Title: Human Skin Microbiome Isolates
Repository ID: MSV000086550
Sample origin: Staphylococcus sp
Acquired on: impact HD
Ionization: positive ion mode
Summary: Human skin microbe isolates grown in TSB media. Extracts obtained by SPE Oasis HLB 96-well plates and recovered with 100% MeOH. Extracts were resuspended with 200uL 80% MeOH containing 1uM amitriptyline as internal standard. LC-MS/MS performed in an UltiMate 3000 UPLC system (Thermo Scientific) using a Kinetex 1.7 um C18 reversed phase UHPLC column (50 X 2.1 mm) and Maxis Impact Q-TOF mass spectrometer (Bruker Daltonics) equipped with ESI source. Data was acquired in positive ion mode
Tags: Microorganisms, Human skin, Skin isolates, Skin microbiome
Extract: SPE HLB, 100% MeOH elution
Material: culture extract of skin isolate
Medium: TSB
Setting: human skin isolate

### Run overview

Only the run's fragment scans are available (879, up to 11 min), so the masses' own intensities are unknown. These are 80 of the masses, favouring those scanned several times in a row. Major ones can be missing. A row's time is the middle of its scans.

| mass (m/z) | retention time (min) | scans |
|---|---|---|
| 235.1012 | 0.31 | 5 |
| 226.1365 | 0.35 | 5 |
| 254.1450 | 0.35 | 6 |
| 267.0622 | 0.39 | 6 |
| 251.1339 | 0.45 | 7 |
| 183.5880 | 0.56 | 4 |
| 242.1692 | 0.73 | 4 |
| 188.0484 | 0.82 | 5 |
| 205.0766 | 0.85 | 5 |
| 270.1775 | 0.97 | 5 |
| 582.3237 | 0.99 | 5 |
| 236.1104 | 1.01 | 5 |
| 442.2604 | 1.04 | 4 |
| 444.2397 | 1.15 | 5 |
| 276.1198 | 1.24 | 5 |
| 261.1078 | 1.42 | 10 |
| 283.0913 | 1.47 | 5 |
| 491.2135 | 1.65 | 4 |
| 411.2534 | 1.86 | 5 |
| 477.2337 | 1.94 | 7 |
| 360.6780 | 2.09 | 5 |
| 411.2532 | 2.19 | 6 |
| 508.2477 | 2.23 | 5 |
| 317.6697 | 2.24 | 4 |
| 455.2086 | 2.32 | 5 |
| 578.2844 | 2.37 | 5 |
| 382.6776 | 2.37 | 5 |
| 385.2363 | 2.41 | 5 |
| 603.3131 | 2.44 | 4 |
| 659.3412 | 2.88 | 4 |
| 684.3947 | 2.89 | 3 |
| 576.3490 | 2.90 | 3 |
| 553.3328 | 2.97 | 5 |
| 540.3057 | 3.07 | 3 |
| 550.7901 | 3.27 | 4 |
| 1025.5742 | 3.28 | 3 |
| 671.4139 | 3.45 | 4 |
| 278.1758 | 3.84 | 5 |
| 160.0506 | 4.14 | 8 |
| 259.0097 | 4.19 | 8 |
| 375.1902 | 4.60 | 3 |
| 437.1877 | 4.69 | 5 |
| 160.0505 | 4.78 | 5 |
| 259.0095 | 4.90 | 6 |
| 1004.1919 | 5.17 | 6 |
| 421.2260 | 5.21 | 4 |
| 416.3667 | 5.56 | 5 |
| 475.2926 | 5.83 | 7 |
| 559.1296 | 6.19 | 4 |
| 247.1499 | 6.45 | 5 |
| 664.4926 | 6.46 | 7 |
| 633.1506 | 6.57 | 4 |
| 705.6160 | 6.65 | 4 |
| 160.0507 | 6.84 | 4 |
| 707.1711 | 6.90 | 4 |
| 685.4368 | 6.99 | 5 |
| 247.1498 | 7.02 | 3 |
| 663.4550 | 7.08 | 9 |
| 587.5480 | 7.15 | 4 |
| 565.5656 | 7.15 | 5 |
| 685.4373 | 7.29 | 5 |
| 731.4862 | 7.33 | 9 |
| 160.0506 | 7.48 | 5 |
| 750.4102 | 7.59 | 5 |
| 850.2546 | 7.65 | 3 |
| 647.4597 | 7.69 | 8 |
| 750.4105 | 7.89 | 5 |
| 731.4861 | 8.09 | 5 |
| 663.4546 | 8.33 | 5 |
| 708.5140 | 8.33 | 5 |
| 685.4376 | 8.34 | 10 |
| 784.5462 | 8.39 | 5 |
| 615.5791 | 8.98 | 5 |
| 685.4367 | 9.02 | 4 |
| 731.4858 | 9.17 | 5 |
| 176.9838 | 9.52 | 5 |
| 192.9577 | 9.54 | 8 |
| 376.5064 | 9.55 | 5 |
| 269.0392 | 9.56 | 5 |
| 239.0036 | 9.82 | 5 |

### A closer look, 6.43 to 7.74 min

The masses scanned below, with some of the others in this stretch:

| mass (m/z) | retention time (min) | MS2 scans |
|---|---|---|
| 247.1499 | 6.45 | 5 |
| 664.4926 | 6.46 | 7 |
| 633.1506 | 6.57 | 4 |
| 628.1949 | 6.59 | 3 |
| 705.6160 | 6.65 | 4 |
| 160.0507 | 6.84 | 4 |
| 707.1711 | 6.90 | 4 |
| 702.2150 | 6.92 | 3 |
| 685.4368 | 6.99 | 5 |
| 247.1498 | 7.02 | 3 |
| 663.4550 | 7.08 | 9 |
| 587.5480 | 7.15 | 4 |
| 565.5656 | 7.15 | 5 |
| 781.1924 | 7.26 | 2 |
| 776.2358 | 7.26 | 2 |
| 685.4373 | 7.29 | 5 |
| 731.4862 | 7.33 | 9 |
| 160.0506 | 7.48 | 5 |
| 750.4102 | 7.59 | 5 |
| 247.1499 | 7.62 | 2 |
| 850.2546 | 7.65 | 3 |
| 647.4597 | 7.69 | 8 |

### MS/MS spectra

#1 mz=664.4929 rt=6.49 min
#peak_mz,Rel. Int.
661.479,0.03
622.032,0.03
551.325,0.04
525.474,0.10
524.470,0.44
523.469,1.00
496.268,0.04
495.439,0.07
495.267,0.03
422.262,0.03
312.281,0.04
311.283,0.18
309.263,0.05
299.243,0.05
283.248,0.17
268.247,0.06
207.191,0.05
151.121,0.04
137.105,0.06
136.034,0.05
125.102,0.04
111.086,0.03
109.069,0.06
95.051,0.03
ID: [M+H]+ of PE 30:0, C35H70NO8P (rule-based lipid annotation).
Peak formulas, by exact mass:
m/z 495.439 C31H59O4+ (loss of C4H12NO4P)

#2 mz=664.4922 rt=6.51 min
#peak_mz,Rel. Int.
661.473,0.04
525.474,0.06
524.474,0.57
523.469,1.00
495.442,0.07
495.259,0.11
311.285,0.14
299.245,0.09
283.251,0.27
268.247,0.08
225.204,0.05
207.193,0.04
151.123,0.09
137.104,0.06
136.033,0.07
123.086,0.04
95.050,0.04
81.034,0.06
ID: Fragments are those of a phosphatidylethanolamine. Mass fits PE 30:0, C35H70NO8P, as [M+H]+. Sum composition; the individual chains are not resolved.
Peak formulas, by exact mass:
m/z 495.442 C31H59O4+ (loss of C4H12NO4P)
m/z 81.034 C5H5O+

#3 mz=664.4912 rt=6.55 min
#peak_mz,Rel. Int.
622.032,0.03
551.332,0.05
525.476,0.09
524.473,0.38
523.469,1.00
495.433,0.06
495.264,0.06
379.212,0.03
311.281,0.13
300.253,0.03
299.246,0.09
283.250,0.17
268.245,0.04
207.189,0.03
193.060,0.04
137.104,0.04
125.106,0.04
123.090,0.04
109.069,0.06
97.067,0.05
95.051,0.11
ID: phosphatidylethanolamine; PE 30:0; C35H70NO8P; [M+H]+. Sum composition; the individual chains are not resolved.

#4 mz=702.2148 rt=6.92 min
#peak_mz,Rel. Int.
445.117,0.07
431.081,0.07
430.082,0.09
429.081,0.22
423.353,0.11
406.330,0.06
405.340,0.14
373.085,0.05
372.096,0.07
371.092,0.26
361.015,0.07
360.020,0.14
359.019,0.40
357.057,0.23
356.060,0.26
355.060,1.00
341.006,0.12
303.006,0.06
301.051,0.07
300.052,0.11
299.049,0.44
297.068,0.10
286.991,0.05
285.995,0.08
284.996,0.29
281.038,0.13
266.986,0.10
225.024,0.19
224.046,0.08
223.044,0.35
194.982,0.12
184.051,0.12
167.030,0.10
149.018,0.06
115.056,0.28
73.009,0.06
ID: Formula only (level 4): C30H34F3N3O13, [M+H]+.
Peak formulas, by exact mass:
m/z 445.117 C13H24F3O13+
m/z 429.081 C21H17O10+
m/z 266.986 C7H2F3N2O6+
m/z 225.024 C6H9O9+
m/z 223.044 C7H11O8+
m/z 73.009 C3H2FO+

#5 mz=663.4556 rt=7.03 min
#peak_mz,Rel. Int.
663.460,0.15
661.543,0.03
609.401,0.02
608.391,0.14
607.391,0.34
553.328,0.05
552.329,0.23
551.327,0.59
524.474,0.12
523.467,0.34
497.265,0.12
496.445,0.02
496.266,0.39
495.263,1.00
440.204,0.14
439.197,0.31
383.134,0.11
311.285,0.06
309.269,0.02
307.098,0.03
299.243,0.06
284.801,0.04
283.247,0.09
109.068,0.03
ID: [M+H]+, C42H63O4P, CC(C)(C)c1ccc(OP(=O)(Oc2ccc(C(C)(C)C)cc2C(C)(C)C)Oc2ccc(C(C)(C)C)cc2C(C)(C)C)c(C(C)(C)C)c1, Tris(2,4-di-tert-butylphenyl)phosphate [level 2] A positional isomer or stereoisomer could give the same spectrum.
Peak formulas, by exact mass:
m/z 663.460 C42H64O4P+ (precursor)
m/z 607.391 C38H56O4P+ (loss of C4H8)
m/z 551.327 C34H48O4P+ (loss of C8H16)

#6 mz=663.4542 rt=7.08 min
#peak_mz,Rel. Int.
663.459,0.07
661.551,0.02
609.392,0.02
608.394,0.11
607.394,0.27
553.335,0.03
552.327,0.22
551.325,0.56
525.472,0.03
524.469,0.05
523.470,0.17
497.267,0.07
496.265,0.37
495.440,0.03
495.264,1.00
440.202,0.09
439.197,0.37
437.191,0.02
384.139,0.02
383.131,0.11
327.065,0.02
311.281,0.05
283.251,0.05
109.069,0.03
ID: [M+H]+ of Tris(2,4-di-tert-butylphenyl)phosphate (C42H63O4P); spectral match. CC(C)(C)c1ccc(OP(=O)(Oc2ccc(C(C)(C)C)cc2C(C)(C)C)Oc2ccc(C(C)(C)C)cc2C(C)(C)C)c(C(C)(C)C)c1.
Peak formulas, by exact mass:
m/z 663.459 C42H64O4P+ (precursor)
m/z 495.264 C30H40O4P+ (loss of C12H24)

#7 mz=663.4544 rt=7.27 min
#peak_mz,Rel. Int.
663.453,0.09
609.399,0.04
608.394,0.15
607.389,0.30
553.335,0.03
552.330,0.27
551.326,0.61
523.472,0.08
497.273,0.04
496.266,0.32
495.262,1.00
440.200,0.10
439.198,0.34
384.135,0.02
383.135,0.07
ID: The ion is C42H64O4P+. A better scan would help confirm this.

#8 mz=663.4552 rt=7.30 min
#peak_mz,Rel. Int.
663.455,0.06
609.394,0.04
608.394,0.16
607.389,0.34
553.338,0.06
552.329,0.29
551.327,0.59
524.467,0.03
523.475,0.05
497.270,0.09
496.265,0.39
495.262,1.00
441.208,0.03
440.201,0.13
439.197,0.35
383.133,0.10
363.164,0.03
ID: The ion is C42H64O4P+. A better scan would help confirm this.

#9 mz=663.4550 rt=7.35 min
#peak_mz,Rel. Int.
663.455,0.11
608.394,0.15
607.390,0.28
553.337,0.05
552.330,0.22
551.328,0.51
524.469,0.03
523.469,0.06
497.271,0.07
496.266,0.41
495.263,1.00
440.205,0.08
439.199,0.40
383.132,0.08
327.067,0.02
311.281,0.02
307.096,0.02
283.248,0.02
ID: Level 2: Tris(2,4-di-tert-butylphenyl)phosphate | C42H63O4P | [M+H]+ | CC(C)(C)c1ccc(OP(=O)(Oc2ccc(C(C)(C)C)cc2C(C)(C)C)Oc2ccc(C(C)(C)C)cc2C(C)(C)C)c(C(C)(C)C)c1.
Peak formulas, by exact mass:
m/z 663.455 C42H64O4P+ (precursor)
m/z 607.390 C38H56O4P+ (loss of C4H8)
m/z 551.328 C34H48O4P+ (loss of C8H16)

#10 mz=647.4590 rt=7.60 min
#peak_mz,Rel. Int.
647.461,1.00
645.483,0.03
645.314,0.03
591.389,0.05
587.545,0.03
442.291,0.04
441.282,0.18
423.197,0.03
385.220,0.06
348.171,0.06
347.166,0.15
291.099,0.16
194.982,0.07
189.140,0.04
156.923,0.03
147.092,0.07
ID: The ion is C42H64O3P+. A better scan would help confirm this.

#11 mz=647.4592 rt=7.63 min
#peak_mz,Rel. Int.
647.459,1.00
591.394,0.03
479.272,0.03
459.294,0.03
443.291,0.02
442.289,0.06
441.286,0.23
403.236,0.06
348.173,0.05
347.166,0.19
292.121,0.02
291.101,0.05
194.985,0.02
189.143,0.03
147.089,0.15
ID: The ion is C42H64O3P+. A better scan would help confirm this.

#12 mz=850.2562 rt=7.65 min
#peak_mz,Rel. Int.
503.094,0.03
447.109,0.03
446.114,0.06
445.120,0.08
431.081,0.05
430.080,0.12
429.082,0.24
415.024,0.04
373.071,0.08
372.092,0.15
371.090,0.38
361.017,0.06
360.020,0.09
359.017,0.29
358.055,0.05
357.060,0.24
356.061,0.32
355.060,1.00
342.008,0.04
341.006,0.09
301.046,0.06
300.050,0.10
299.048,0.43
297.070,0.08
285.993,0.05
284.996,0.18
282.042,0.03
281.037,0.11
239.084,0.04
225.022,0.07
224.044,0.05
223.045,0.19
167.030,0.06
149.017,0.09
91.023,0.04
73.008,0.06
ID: Ion formula probably C42H44NO18+. This ion alone may not settle the call.
Peak formulas, by exact mass:
m/z 446.114 C14H24NO15+
m/z 445.120 C15H25O15+
m/z 429.082 C21H17O10+
m/z 373.071 C22H13O6+
m/z 371.090 C23H15O5+
m/z 358.055 C17H12NO8+
m/z 357.060 C18H13O8+
m/z 284.996 C6H7NO12+•
m/z 281.037 C8H11NO10+•
m/z 223.045 C7H11O8+

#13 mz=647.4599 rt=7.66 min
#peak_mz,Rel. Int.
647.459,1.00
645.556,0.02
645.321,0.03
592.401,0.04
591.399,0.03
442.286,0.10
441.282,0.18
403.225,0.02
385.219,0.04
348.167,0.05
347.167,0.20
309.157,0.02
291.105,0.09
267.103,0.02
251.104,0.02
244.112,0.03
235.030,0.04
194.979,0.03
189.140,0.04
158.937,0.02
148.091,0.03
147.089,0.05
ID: The ion is C42H64O3P+. A better scan would help confirm this.

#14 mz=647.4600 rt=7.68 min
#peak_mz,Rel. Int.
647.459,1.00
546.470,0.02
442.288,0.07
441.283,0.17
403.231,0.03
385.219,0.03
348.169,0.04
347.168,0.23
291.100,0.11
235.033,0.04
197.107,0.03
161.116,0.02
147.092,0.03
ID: The ion is C42H64O3P+. A better scan would help confirm this.

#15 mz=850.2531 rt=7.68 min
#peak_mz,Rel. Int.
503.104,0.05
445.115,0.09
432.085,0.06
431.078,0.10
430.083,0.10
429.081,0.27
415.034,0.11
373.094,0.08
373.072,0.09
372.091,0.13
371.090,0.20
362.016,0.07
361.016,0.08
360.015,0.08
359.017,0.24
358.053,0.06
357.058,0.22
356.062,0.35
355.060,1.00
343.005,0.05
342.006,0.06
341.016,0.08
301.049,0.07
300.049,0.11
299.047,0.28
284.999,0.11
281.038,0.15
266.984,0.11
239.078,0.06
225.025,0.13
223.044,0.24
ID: Ion formula probably C42H44NO18+. This ion alone may not settle the call.
Peak formulas, by exact mass:
m/z 503.104 C20H23O15+
m/z 431.078 C24H15O8+
m/z 429.081 C21H17O10+
m/z 373.072 C22H13O6+
m/z 372.091 C15H18NO10+
m/z 371.090 C23H15O5+
m/z 225.025 C6H9O9+
m/z 223.044 C7H11O8+

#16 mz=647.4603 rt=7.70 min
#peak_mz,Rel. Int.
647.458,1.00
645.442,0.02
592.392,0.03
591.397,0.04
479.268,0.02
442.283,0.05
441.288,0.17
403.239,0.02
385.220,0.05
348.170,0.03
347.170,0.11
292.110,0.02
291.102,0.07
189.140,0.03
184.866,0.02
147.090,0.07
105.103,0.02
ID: The ion is C42H64O3P+. A better scan would help confirm this.

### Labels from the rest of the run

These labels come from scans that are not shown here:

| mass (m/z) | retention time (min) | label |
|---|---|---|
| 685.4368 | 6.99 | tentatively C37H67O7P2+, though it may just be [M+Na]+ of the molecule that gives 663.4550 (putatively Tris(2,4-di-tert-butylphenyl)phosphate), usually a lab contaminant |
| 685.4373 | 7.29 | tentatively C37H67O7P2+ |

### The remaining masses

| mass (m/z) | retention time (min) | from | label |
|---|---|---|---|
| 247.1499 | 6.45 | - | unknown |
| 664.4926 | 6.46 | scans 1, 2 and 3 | PE 30:0, C35H70NO8P [M+H]+ |
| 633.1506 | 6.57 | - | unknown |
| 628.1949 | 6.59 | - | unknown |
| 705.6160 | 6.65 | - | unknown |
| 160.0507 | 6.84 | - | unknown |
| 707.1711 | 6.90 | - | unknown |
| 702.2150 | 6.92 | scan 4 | probably C30H34F3N3O13 [M+H]+ |
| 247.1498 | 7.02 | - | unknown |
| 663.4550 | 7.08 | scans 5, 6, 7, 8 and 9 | putatively Tris(2,4-di-tert-butylphenyl)phosphate, C42H63O4P [M+H]+, usually a lab contaminant |
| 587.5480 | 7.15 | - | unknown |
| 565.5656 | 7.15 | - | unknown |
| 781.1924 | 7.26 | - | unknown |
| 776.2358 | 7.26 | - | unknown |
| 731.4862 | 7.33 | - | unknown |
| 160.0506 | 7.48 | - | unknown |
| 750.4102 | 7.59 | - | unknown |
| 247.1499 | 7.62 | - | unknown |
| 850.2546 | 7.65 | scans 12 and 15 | tentatively C42H44NO18+ |
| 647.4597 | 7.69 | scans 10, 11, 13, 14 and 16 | probably C42H64O3P+ |